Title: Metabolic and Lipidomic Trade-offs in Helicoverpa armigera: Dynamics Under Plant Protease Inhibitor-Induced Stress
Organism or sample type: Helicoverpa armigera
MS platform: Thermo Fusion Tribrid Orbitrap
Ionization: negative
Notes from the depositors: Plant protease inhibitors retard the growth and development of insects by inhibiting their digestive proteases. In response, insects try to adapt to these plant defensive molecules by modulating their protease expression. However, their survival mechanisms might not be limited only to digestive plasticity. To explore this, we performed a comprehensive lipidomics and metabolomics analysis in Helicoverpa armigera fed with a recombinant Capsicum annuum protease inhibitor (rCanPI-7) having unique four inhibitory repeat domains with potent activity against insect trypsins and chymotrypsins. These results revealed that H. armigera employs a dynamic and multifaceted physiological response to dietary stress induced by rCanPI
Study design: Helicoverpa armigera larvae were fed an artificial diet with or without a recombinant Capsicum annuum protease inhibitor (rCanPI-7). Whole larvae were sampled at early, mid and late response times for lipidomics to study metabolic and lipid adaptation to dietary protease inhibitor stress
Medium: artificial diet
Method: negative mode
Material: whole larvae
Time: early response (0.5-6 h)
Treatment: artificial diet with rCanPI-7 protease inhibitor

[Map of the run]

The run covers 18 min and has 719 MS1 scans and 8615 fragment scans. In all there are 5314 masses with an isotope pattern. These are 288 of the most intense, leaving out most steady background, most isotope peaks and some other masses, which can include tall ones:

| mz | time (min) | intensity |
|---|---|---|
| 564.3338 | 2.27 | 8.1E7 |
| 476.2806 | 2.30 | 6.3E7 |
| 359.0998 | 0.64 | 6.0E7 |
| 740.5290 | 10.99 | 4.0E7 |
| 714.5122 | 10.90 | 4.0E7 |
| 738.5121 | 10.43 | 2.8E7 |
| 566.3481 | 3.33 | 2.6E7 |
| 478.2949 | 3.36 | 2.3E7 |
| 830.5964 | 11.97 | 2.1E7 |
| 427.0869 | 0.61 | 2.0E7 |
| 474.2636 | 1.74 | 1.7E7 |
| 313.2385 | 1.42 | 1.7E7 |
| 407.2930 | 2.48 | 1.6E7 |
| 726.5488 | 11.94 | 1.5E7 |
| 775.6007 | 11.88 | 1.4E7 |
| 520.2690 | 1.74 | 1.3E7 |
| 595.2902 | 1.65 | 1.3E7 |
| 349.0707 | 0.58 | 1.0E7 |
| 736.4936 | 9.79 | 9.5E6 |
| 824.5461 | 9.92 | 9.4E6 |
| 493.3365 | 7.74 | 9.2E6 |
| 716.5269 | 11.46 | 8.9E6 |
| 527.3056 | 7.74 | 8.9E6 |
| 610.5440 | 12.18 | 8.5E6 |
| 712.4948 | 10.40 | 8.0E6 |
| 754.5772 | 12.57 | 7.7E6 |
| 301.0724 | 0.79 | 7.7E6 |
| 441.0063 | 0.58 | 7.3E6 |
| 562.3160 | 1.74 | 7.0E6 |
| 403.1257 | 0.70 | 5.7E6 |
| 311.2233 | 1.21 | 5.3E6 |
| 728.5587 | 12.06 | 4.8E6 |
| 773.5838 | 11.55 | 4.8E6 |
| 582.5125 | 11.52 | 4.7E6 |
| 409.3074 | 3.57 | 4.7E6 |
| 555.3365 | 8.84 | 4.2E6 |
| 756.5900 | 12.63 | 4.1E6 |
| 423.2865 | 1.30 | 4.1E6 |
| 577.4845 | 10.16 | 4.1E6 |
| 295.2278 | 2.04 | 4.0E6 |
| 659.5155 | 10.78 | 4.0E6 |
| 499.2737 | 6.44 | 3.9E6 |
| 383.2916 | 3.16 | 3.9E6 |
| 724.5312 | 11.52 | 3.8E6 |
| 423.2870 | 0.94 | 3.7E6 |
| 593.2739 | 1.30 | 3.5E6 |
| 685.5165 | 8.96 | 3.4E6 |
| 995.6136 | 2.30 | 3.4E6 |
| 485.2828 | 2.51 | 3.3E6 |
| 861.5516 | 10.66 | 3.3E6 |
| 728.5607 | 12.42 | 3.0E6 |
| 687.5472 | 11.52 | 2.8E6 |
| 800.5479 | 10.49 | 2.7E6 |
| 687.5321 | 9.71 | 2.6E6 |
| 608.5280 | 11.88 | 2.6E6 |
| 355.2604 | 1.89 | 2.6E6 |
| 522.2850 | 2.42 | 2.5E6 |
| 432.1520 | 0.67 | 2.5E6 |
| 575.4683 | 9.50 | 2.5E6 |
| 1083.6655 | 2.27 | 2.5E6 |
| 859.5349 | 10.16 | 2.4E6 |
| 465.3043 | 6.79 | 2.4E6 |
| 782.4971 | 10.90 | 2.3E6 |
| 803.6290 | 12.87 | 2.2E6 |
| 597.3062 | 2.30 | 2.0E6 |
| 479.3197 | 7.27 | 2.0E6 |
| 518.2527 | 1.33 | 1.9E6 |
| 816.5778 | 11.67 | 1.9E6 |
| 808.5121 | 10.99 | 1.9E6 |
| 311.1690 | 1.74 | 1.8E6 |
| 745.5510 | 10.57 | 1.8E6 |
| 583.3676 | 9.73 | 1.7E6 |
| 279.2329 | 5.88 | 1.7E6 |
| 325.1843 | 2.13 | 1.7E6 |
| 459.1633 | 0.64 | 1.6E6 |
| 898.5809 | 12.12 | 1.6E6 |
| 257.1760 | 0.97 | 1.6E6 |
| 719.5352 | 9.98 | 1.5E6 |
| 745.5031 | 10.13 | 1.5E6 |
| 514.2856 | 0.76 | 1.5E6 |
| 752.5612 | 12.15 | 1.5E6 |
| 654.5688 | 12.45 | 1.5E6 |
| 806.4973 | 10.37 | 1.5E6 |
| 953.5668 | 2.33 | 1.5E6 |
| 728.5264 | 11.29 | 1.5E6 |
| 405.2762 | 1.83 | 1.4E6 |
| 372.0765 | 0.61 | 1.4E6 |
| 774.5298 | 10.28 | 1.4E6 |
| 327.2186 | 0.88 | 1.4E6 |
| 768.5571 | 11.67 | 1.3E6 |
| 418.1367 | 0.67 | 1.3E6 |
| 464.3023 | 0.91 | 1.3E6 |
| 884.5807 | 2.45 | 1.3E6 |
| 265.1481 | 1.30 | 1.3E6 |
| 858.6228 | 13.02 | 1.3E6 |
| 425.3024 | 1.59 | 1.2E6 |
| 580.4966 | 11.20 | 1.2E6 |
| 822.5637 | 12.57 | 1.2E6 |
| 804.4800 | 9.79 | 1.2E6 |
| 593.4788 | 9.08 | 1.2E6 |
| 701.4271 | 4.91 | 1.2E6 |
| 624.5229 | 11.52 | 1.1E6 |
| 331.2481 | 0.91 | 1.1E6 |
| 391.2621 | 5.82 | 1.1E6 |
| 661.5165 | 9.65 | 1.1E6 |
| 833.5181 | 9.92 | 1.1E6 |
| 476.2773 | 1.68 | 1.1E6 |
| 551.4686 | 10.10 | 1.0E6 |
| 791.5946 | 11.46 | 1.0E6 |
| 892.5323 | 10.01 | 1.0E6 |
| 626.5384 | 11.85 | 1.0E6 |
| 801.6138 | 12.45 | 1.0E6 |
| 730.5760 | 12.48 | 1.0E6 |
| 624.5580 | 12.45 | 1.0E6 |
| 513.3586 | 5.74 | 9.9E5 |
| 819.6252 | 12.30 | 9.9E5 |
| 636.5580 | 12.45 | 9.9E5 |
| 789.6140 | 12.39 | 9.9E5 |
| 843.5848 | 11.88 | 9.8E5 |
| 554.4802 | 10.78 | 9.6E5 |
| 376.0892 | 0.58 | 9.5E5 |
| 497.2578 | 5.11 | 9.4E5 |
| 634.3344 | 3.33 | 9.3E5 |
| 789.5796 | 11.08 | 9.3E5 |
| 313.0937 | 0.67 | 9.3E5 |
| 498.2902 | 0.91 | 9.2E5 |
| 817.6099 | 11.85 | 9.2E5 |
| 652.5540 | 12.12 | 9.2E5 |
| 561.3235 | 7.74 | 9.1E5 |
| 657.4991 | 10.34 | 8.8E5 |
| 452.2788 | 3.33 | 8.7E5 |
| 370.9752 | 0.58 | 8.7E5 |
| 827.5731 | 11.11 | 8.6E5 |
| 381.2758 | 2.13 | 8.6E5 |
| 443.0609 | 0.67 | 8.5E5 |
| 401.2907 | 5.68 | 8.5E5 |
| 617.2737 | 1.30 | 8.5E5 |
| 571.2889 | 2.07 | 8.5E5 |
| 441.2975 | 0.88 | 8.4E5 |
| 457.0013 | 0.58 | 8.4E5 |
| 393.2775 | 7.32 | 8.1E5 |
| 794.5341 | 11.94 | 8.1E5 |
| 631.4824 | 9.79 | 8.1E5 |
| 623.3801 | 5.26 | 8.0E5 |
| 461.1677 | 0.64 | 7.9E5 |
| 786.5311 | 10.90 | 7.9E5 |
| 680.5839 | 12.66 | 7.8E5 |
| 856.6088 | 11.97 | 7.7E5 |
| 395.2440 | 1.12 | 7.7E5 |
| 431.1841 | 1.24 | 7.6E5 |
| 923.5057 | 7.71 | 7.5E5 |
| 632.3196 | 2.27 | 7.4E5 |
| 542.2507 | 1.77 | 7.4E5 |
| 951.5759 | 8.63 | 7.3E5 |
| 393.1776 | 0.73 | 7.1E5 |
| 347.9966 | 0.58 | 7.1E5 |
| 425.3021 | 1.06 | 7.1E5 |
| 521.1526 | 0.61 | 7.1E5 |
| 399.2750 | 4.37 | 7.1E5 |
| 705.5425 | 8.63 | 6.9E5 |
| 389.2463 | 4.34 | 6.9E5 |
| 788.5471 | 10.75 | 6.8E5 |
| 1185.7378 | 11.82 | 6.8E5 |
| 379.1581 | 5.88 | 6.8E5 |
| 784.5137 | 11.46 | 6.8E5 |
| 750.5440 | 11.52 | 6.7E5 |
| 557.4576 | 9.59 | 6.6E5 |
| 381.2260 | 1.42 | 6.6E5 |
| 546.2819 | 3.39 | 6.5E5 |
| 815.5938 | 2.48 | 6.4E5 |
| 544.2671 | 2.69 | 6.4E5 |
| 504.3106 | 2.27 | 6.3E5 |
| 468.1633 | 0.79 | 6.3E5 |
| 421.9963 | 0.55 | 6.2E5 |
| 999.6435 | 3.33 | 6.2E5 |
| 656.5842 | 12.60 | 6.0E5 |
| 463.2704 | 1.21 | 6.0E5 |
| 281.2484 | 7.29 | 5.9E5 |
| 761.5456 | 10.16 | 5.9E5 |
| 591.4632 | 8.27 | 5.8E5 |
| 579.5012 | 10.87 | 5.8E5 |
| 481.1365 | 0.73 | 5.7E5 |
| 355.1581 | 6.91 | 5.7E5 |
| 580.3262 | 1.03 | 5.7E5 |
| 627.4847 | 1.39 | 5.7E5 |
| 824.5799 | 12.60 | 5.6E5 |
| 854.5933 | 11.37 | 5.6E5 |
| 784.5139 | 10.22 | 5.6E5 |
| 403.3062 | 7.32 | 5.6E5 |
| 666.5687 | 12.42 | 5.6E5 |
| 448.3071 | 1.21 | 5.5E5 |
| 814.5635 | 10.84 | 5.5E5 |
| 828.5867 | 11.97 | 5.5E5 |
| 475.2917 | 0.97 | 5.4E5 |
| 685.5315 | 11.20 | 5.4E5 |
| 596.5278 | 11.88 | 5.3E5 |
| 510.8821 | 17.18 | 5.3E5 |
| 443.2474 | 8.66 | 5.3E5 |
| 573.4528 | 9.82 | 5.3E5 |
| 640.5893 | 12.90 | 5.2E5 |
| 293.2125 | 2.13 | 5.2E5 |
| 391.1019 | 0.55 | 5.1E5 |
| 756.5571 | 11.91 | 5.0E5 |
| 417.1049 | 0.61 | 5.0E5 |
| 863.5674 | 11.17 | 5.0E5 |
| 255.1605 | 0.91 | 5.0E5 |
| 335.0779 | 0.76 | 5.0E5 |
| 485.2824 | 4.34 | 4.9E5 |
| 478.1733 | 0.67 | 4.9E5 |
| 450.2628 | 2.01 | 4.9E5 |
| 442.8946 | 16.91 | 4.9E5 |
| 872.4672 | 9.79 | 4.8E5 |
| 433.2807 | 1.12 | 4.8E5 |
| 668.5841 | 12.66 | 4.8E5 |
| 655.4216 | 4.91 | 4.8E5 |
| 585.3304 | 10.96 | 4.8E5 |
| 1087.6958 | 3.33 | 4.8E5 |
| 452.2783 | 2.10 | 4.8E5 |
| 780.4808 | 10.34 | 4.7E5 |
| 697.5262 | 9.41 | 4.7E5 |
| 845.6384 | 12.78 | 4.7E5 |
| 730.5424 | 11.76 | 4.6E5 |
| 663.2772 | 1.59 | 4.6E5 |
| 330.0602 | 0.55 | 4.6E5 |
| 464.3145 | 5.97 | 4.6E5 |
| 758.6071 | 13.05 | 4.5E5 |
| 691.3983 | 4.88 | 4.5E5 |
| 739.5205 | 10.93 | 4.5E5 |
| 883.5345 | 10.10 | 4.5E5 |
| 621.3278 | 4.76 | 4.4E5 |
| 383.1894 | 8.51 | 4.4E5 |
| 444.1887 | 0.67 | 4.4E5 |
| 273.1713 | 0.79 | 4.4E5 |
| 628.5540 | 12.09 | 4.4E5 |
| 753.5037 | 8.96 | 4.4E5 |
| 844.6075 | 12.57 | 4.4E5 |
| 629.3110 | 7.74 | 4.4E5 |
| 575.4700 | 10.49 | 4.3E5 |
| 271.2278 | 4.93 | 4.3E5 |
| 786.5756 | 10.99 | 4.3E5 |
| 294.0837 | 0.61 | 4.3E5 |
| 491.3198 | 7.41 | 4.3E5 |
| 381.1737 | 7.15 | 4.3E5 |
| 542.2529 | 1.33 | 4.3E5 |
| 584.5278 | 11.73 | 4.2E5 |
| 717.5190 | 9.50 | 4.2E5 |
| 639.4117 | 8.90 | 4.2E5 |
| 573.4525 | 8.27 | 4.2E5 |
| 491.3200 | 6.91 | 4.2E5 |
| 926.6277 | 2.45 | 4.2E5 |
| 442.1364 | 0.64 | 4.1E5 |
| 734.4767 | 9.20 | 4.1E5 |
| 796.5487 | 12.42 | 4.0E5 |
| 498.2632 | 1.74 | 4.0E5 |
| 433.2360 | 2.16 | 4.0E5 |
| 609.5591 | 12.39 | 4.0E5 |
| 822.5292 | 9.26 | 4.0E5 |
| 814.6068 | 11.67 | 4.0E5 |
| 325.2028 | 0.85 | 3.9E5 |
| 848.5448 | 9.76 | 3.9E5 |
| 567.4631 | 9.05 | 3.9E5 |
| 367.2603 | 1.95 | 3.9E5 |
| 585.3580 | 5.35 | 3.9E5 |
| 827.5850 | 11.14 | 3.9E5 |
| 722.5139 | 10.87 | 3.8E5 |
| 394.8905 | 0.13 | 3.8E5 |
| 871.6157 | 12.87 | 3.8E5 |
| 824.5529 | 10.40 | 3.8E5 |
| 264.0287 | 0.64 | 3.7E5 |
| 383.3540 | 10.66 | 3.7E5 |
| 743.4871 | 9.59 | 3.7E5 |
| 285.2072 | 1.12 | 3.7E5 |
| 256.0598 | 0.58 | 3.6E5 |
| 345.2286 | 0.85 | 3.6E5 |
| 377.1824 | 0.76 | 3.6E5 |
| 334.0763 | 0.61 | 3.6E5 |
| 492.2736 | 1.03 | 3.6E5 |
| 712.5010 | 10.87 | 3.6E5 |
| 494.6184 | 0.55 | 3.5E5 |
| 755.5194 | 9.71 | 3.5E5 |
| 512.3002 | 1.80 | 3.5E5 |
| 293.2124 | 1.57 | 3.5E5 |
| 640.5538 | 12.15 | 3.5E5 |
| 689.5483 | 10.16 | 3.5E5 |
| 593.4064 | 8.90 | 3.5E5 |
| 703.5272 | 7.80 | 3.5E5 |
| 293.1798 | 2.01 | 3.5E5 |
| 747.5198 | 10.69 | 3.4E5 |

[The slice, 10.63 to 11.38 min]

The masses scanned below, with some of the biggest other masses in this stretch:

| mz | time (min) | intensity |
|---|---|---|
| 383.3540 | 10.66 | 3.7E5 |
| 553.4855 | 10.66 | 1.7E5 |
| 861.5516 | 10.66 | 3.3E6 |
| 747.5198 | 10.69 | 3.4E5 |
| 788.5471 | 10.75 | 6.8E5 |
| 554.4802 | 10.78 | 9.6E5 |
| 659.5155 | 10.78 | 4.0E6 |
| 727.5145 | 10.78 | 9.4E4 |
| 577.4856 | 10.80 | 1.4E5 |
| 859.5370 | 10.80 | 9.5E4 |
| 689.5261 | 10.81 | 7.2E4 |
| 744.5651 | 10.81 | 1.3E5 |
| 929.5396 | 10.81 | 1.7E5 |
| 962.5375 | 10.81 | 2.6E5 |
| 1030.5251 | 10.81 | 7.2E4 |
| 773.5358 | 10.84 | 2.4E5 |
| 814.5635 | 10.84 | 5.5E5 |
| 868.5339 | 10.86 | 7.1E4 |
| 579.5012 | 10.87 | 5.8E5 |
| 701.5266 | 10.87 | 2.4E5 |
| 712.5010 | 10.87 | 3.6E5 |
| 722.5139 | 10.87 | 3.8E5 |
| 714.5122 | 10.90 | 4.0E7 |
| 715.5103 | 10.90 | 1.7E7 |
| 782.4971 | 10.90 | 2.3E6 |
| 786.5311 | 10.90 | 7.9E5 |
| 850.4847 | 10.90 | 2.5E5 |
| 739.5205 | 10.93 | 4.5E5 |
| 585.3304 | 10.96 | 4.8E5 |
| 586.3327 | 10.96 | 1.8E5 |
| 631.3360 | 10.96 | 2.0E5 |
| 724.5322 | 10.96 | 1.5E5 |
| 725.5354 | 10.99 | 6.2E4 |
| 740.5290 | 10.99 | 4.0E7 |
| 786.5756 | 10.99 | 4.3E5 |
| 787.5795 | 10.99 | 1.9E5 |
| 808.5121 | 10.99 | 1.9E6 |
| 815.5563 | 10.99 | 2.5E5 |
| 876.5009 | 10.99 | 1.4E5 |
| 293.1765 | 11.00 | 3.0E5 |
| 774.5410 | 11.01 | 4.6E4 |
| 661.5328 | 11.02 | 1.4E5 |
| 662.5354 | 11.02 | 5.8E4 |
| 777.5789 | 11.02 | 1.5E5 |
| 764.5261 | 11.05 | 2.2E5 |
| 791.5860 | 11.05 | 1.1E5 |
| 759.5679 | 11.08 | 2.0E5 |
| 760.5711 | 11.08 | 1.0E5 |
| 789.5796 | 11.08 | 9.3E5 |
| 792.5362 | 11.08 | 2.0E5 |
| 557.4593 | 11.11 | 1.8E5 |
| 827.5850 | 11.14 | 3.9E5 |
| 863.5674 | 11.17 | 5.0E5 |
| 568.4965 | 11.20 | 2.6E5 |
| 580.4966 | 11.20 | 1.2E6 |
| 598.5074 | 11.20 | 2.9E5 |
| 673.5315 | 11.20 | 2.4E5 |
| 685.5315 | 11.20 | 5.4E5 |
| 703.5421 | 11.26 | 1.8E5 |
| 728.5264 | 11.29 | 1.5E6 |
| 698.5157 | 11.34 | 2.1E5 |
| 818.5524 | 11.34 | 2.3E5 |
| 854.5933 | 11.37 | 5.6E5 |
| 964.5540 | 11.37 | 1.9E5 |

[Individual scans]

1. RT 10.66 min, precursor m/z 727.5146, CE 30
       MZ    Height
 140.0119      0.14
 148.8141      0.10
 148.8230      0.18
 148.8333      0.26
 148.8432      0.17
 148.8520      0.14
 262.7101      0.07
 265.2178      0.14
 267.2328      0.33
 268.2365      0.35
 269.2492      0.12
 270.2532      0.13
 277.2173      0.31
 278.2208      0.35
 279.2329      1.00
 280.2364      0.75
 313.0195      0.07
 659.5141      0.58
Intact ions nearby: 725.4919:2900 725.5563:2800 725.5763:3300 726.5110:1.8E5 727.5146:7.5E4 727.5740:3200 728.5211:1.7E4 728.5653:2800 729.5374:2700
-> Ion formula probably C40H73NO8P-. The selected precursor is its M+1 isotope peak.

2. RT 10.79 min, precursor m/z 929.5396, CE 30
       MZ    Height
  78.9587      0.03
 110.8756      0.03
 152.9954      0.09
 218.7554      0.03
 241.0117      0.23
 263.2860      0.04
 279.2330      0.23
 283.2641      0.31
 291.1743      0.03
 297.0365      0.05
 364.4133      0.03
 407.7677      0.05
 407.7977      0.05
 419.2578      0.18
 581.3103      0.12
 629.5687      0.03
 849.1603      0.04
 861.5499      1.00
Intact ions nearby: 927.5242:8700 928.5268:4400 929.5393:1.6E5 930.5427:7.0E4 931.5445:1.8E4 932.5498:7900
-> Lipid PI 36:2 (C45H83O13P, [M-H+HCOONa]-); chains and positions are not fixed. This ion alone may not settle the call. (p = 0.93).
Fragment ions:
- 279.2330 C18H31O2-
- 283.2641 C18H35O2-

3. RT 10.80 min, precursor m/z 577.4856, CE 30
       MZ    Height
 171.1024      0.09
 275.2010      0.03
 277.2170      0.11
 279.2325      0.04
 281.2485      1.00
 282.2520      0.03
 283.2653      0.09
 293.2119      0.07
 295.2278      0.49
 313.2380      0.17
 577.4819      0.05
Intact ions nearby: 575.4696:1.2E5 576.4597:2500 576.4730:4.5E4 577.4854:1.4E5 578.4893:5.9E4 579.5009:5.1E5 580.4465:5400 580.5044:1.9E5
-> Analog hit: *OC(C=CCC=CCCCCC)CCCCCCC(=O)O with * = one 18:1 acyl chain | [M-H]- | delta +18.0106 | +H2O. Ion formula C36H65O5-. Probably water added: a hydrated form, or a less dehydrated ion of the same compound; the site is not known. The scaffold is a hypothesis.
Fragment ions:
- 277.2170 C18H29O2-
- 279.2325 C18H31O2-
- 281.2485 C18H33O2-
- 283.2653 C18H35O2-
- 295.2278 C18H31O3-
- 313.2380 C18H33O4-
- 577.4819 precursor

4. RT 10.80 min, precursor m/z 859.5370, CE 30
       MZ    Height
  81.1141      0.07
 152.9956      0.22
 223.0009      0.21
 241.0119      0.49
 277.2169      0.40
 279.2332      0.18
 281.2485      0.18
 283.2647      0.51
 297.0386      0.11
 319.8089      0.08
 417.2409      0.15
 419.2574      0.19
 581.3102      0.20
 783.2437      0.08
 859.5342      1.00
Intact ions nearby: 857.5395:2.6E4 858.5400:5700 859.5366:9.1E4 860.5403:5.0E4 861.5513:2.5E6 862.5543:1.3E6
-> Lipid: PI 36:3 (C45H81O13P, [M-H]-). Sum composition; the individual chains are not resolved.
Fragment ions:
- 152.9956 C3H6O5P-
- 223.0009 C6H8O7P-
- 241.0119 C6H10O8P-
- 277.2169 C18H29O2-
- 279.2332 C18H31O2-
- 281.2485 C18H33O2-
- 283.2647 C18H35O2-
- 581.3102 C27H50O11P-
- 859.5342 precursor

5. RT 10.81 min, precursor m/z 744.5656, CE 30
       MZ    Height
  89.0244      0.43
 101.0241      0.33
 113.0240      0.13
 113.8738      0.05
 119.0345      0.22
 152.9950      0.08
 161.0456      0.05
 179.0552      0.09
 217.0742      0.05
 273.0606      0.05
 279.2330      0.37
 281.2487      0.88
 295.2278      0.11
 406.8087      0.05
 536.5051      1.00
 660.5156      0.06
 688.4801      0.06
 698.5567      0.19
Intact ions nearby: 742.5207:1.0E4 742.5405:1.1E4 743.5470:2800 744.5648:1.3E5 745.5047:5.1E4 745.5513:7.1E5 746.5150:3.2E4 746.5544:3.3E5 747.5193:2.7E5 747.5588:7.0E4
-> Tentatively the lipid HexCer 34:1;O2 (C40H77NO8, [M+HCOO]-). (p = 0.60).
Fragment ions:
- 89.0244 C3H5O3-
- 101.0241 C4H5O3-
- 113.0240 C5H5O3-
- 119.0345 C4H7O4-
- 161.0456 C6H9O5-
- 179.0552 C6H11O6-
- 273.0606 C11H13O8-
- 279.2330 C18H31O2-
- 281.2487 C18H33O2-
- 295.2278 C18H31O3-
- 536.5051 C34H66NO3-
- 698.5567 C40H76NO8- loss of CH2O2

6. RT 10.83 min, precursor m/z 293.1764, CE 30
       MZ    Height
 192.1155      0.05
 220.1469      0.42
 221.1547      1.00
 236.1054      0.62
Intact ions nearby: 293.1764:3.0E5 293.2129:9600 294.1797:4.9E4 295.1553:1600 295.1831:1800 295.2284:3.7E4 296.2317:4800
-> Ranked ion formulas (unconfirmed): C17H25O4- 0.88. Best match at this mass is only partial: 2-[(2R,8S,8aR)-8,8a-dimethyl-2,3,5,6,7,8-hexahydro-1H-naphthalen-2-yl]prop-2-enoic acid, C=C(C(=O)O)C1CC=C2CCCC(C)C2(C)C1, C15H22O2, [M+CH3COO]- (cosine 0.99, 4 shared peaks).

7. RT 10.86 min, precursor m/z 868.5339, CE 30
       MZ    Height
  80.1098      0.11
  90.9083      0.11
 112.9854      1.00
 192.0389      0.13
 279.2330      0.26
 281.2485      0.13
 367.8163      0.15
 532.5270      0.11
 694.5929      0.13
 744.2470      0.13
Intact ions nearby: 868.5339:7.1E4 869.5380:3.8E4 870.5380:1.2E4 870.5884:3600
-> Composition C44H80NNaO12P-; not identified further. This ion alone may not settle the call. (p = 0.91).
Fragment ions:
- 112.9854 C2H2NaO4-
- 279.2330 C18H31O2-
- 281.2485 C18H33O2-

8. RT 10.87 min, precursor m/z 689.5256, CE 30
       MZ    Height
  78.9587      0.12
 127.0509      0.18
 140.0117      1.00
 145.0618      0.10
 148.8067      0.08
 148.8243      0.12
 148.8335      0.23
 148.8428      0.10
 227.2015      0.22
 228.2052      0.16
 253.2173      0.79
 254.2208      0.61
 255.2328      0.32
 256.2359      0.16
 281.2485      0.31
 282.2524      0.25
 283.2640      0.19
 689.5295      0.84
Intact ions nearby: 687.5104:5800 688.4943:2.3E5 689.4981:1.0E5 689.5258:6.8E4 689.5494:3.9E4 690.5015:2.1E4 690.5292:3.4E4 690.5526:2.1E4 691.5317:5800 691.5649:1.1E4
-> No confident match or formula. The spectrum may be mixed.

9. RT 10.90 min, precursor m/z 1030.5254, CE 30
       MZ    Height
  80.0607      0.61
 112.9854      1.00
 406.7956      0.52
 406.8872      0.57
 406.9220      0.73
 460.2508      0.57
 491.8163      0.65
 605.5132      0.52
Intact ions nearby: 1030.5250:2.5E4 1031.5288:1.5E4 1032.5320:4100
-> Ion formula probably C50H80NO21-. Some main peaks are unassigned, so the spectrum may be mixed.

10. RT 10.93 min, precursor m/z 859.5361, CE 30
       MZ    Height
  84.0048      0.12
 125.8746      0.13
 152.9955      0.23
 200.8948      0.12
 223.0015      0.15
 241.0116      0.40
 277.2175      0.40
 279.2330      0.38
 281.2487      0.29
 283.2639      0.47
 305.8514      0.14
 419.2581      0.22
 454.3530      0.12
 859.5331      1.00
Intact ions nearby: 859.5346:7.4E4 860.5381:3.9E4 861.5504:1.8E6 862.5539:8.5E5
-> Lipid: PI 36:3 (C45H81O13P, [M-H]-). Sum composition; the individual chains are not resolved.
Fragment ions:
- 152.9955 C3H6O5P-
- 223.0015 C6H8O7P-
- 241.0116 C6H10O8P-
- 277.2175 C18H29O2-
- 279.2330 C18H31O2-
- 281.2487 C18H33O2-
- 283.2639 C18H35O2-
- 859.5331 precursor

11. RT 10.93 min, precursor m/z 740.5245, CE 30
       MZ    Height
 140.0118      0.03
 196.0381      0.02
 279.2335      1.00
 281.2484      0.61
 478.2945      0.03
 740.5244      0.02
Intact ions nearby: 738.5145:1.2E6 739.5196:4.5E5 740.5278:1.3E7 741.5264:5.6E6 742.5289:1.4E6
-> PE 18:1_18:2, C41H76NO8P, [M-H]-; phosphatidylethanolamine by its class-specific fragments.
Fragment ions:
- 279.2335 C18H31O2-
- 281.2484 C18H33O2-
- 740.5244 precursor

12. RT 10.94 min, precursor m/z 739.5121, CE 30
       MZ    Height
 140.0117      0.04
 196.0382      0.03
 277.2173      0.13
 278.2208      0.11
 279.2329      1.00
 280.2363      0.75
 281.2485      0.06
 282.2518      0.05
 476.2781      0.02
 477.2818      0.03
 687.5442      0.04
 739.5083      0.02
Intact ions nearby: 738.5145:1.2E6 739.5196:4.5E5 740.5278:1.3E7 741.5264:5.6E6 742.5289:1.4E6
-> Lipid PE 36:4 (C41H74NO8P, [M-H]-); chains and positions are not fixed. The selected precursor is its M+1 isotope peak. (p = 0.91)

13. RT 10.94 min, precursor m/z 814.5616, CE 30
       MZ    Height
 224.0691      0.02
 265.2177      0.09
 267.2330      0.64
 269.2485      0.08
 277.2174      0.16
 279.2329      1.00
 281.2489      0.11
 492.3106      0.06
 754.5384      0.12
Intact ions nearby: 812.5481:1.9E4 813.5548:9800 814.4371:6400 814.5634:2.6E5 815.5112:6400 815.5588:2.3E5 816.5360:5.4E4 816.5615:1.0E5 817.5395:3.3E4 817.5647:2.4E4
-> PC 17:1_18:2, C43H80NO8P, [M+HCOO]-; phosphatidylcholine by its class-specific fragments.
Fragment ions:
- 265.2177 C17H29O2-
- 267.2330 C17H31O2-
- 269.2485 C17H33O2-
- 277.2174 C18H29O2-
- 279.2329 C18H31O2-
- 281.2489 C18H33O2-
- 492.3106 C24H47NO7P-
- 754.5384 C42H77NO8P- loss of C2H4O2

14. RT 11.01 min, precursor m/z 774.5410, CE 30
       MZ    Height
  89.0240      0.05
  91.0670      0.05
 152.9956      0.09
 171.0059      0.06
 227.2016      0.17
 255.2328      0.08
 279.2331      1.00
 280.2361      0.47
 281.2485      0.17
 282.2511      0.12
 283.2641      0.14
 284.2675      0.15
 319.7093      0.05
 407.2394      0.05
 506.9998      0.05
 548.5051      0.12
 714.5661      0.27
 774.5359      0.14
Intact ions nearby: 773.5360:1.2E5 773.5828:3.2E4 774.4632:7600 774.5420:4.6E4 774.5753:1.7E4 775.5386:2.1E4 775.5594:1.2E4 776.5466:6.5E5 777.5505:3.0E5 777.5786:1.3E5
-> Ion formula probably C42H78O10P-.

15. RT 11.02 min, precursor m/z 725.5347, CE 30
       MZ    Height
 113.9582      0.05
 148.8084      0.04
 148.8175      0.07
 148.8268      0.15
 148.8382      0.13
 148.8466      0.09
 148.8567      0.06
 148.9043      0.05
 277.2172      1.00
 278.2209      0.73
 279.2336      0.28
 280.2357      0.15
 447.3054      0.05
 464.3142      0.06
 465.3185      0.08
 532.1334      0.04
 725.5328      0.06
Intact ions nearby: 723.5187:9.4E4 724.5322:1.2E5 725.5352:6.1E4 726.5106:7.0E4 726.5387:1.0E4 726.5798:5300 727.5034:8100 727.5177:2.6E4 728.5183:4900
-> Probably PE O-36:4, C41H76NO7P, as [M-H]-. The selected precursor is its M+1 isotope peak. (p = 0.84)

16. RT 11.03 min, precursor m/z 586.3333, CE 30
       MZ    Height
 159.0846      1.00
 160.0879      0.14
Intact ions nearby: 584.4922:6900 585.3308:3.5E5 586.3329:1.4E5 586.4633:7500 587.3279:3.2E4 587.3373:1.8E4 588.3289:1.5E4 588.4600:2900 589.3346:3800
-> Ranked ion formulas (unconfirmed): C32H48N3O5S- 0.14.

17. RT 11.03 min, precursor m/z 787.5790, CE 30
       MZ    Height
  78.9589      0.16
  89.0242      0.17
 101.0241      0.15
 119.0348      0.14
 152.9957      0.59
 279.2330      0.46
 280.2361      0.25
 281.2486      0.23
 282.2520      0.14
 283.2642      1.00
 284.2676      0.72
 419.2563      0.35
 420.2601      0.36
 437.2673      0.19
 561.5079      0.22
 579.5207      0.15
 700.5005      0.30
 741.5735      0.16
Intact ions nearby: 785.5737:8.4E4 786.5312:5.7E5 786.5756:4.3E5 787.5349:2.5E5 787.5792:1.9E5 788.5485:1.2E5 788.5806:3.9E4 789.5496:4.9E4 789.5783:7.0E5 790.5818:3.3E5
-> Unknown. The spectrum may be mixed.

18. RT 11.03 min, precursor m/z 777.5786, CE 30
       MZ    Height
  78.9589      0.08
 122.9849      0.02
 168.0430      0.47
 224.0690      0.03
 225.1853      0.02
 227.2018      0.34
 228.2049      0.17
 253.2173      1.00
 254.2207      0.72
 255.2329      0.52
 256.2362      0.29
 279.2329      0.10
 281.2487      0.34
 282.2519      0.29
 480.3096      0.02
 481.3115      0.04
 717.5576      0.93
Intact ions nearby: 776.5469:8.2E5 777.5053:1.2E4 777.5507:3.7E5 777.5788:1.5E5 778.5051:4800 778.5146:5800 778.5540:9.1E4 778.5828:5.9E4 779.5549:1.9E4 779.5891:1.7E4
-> Tentatively the lipid SM 35:1;O3 (C40H81N2O7P, [M+HCOO]-). (p = 0.58) The spectrum may be mixed.
Fragment ions:
- 78.9589 O3P-
- 168.0430 C4H11NO4P-
- 227.2018 C14H27O2-
- 253.2173 C16H29O2-
- 255.2329 C16H31O2-
- 279.2329 C18H31O2-
- 281.2487 C18H33O2-
- 717.5576 C39H78N2O7P- loss of C2H4O2

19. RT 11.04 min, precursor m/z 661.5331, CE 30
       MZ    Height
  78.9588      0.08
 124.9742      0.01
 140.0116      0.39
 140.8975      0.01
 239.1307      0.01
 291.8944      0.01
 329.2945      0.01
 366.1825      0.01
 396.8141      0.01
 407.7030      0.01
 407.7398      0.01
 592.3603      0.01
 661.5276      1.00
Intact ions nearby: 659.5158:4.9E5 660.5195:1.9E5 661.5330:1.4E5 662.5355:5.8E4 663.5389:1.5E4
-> Tentatively the lipid PE-Cer 34:0;O2 (C36H75N2O6P, [M-H]-). This scan alone may not settle the call. (p = 0.69).
Fragment ions:
- 78.9588 O3P-
- 140.0116 C2H7NO4P-
- 661.5276 precursor

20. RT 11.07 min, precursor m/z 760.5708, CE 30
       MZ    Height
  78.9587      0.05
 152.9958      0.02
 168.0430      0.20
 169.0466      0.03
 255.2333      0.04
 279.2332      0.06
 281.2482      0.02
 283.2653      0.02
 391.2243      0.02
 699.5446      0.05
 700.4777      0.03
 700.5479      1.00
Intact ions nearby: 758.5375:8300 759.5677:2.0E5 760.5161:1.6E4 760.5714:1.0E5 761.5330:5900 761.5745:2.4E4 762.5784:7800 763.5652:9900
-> Ion formula probably C41H80N2O8P-. The selected precursor is its M+1 isotope peak. (p = 0.82)

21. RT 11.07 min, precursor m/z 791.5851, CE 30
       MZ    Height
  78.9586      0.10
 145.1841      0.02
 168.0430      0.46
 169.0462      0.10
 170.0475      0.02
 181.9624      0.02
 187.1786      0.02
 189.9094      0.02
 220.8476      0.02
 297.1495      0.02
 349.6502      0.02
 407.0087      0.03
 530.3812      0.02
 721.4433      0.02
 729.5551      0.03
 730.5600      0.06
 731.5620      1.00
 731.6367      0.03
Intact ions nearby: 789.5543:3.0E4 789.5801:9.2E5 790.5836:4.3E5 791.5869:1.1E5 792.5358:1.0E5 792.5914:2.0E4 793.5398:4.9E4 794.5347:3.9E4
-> Tentatively the lipid SM 36:2;O3 (C41H81N2O7P, [M+HCOO]-). The selected precursor is its M+2 isotope peak. (p = 0.64)

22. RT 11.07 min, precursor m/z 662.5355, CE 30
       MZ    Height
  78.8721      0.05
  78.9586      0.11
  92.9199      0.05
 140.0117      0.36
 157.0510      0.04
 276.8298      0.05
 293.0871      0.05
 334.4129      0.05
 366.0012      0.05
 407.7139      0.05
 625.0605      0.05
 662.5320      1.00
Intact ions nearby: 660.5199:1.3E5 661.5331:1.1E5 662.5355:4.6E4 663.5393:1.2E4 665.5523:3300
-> Tentatively the lipid PE-Cer 34:0;O2 (C36H75N2O6P, [M-H]-). The selected precursor is its M+1 isotope peak. (p = 0.58)

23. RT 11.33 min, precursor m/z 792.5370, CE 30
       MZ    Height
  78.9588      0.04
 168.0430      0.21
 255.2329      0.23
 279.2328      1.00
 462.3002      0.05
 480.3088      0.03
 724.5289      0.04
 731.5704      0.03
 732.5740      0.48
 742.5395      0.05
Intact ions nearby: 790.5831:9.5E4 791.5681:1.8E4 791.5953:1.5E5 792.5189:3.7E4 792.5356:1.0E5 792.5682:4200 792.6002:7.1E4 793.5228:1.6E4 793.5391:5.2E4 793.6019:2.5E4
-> Tentatively the lipid PC 34:2 (C42H80NO8P, [M+Cl]-). (p = 0.51) The spectrum may be mixed.
Fragment ions:
- 255.2329 C16H31O2-
- 279.2328 C18H31O2-

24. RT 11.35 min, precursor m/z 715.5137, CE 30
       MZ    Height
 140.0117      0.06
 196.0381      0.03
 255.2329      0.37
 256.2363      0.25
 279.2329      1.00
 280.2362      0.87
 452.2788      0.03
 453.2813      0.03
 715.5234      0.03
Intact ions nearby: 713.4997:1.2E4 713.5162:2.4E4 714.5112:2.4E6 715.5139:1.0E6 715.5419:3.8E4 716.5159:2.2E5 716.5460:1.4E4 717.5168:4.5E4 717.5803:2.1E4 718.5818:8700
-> [M-H]- of C40H75O8P; a weak lead is CCCCCC=CCC=CCCCCCCCC(=O)OC(COC(=O)CCCCCCCCCCCCCCCC)COP(=O)(O)OCC or something close to it. The selected precursor is its M+2 isotope peak. (p = 0.52)

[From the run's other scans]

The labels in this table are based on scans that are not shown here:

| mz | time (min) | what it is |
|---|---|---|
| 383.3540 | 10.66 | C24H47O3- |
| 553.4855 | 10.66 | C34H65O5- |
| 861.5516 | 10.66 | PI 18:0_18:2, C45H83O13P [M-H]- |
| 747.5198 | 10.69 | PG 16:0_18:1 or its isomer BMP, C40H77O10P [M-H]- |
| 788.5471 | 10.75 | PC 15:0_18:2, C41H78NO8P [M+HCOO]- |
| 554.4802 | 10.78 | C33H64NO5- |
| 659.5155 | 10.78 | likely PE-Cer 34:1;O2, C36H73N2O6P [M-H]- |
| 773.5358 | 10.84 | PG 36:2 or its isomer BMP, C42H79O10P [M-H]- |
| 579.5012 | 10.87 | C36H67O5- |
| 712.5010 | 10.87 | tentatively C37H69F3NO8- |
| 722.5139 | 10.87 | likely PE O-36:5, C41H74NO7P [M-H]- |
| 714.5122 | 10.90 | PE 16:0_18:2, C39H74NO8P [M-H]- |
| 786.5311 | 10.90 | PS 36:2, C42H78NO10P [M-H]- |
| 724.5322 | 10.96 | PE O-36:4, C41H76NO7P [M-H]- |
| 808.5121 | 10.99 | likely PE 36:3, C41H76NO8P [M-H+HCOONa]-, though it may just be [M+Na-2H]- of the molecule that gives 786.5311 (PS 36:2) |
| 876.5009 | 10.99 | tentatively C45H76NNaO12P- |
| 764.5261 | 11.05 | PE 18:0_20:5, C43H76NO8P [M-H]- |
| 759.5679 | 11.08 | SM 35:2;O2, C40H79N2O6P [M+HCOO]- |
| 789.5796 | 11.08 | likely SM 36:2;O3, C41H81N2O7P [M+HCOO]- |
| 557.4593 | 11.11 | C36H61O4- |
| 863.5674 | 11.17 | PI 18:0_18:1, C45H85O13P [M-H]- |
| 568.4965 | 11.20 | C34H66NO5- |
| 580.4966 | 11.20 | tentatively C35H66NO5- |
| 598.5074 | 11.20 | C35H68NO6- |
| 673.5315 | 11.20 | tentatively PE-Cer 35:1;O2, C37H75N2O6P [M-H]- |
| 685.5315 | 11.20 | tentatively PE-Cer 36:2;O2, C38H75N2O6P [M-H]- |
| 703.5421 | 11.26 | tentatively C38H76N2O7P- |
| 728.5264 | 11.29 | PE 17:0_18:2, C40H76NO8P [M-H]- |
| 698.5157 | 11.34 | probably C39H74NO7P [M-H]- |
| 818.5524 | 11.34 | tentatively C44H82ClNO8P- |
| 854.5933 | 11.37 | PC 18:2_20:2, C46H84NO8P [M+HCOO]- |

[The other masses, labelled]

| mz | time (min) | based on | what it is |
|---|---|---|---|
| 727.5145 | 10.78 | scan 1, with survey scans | probably an isotope peak of 726.5097 |
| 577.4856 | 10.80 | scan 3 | C36H65O5- |
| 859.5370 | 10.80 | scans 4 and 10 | PI 36:3, C45H81O13P [M-H]- |
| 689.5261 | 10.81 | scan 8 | unlabelled |
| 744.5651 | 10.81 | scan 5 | tentatively HexCer 34:1;O2, C40H77NO8 [M+HCOO]- |
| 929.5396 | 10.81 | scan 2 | likely PI 36:2, C45H83O13P [M-H+HCOONa]- |
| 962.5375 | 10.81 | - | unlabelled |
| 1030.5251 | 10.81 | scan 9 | tentatively C50H80NO21- (the spectrum may be mixed) |
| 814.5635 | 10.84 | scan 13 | PC 17:1_18:2, C43H80NO8P [M+HCOO]- |
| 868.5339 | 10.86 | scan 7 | probably C44H80NNaO12P- |
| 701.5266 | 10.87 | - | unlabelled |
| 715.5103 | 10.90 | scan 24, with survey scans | probably an isotope peak of 714.5122 |
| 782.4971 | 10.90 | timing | probably [M-H+HCOONa]- of the molecule that gives 714.5122 (PE 16:0_18:2) |
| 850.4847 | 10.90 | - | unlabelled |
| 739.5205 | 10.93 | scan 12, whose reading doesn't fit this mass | unlabelled |
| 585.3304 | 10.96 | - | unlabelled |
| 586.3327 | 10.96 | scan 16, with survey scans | probably an isotope peak of 585.3304 |
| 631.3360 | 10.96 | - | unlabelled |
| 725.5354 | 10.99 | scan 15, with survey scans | probably an isotope peak of 724.5322 |
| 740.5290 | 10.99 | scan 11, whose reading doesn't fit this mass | unlabelled |
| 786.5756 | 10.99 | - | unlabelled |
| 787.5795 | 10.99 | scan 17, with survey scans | probably an isotope peak of 786.5756 |
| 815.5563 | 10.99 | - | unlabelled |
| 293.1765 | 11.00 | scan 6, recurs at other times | unlabelled (perhaps background, or a peak's tail) |
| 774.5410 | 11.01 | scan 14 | perhaps an isotope peak of C42H78O10P- |
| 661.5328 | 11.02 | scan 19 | tentatively PE-Cer 34:0;O2, C36H75N2O6P [M-H]- |
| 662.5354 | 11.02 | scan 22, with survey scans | probably an isotope peak of 661.5328 |
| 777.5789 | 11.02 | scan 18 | tentatively SM 35:1;O3, C40H81N2O7P [M+HCOO]- (the spectrum may be mixed) |
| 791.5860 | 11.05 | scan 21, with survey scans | probably an isotope peak of 789.5796 |
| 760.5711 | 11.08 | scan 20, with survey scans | probably an isotope peak of 759.5679 |
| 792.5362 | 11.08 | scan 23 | tentatively PC 34:2, C42H80NO8P [M+Cl]- (the spectrum may be mixed) |
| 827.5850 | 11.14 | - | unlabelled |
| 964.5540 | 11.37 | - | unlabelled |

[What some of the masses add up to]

- At 10.90 min, 2 masses probably come from one molecule, PE 16:0_18:2 (C39H74NO8P): 714.5122 [M-H]- and 782.4971 [M-H+HCOONa]-.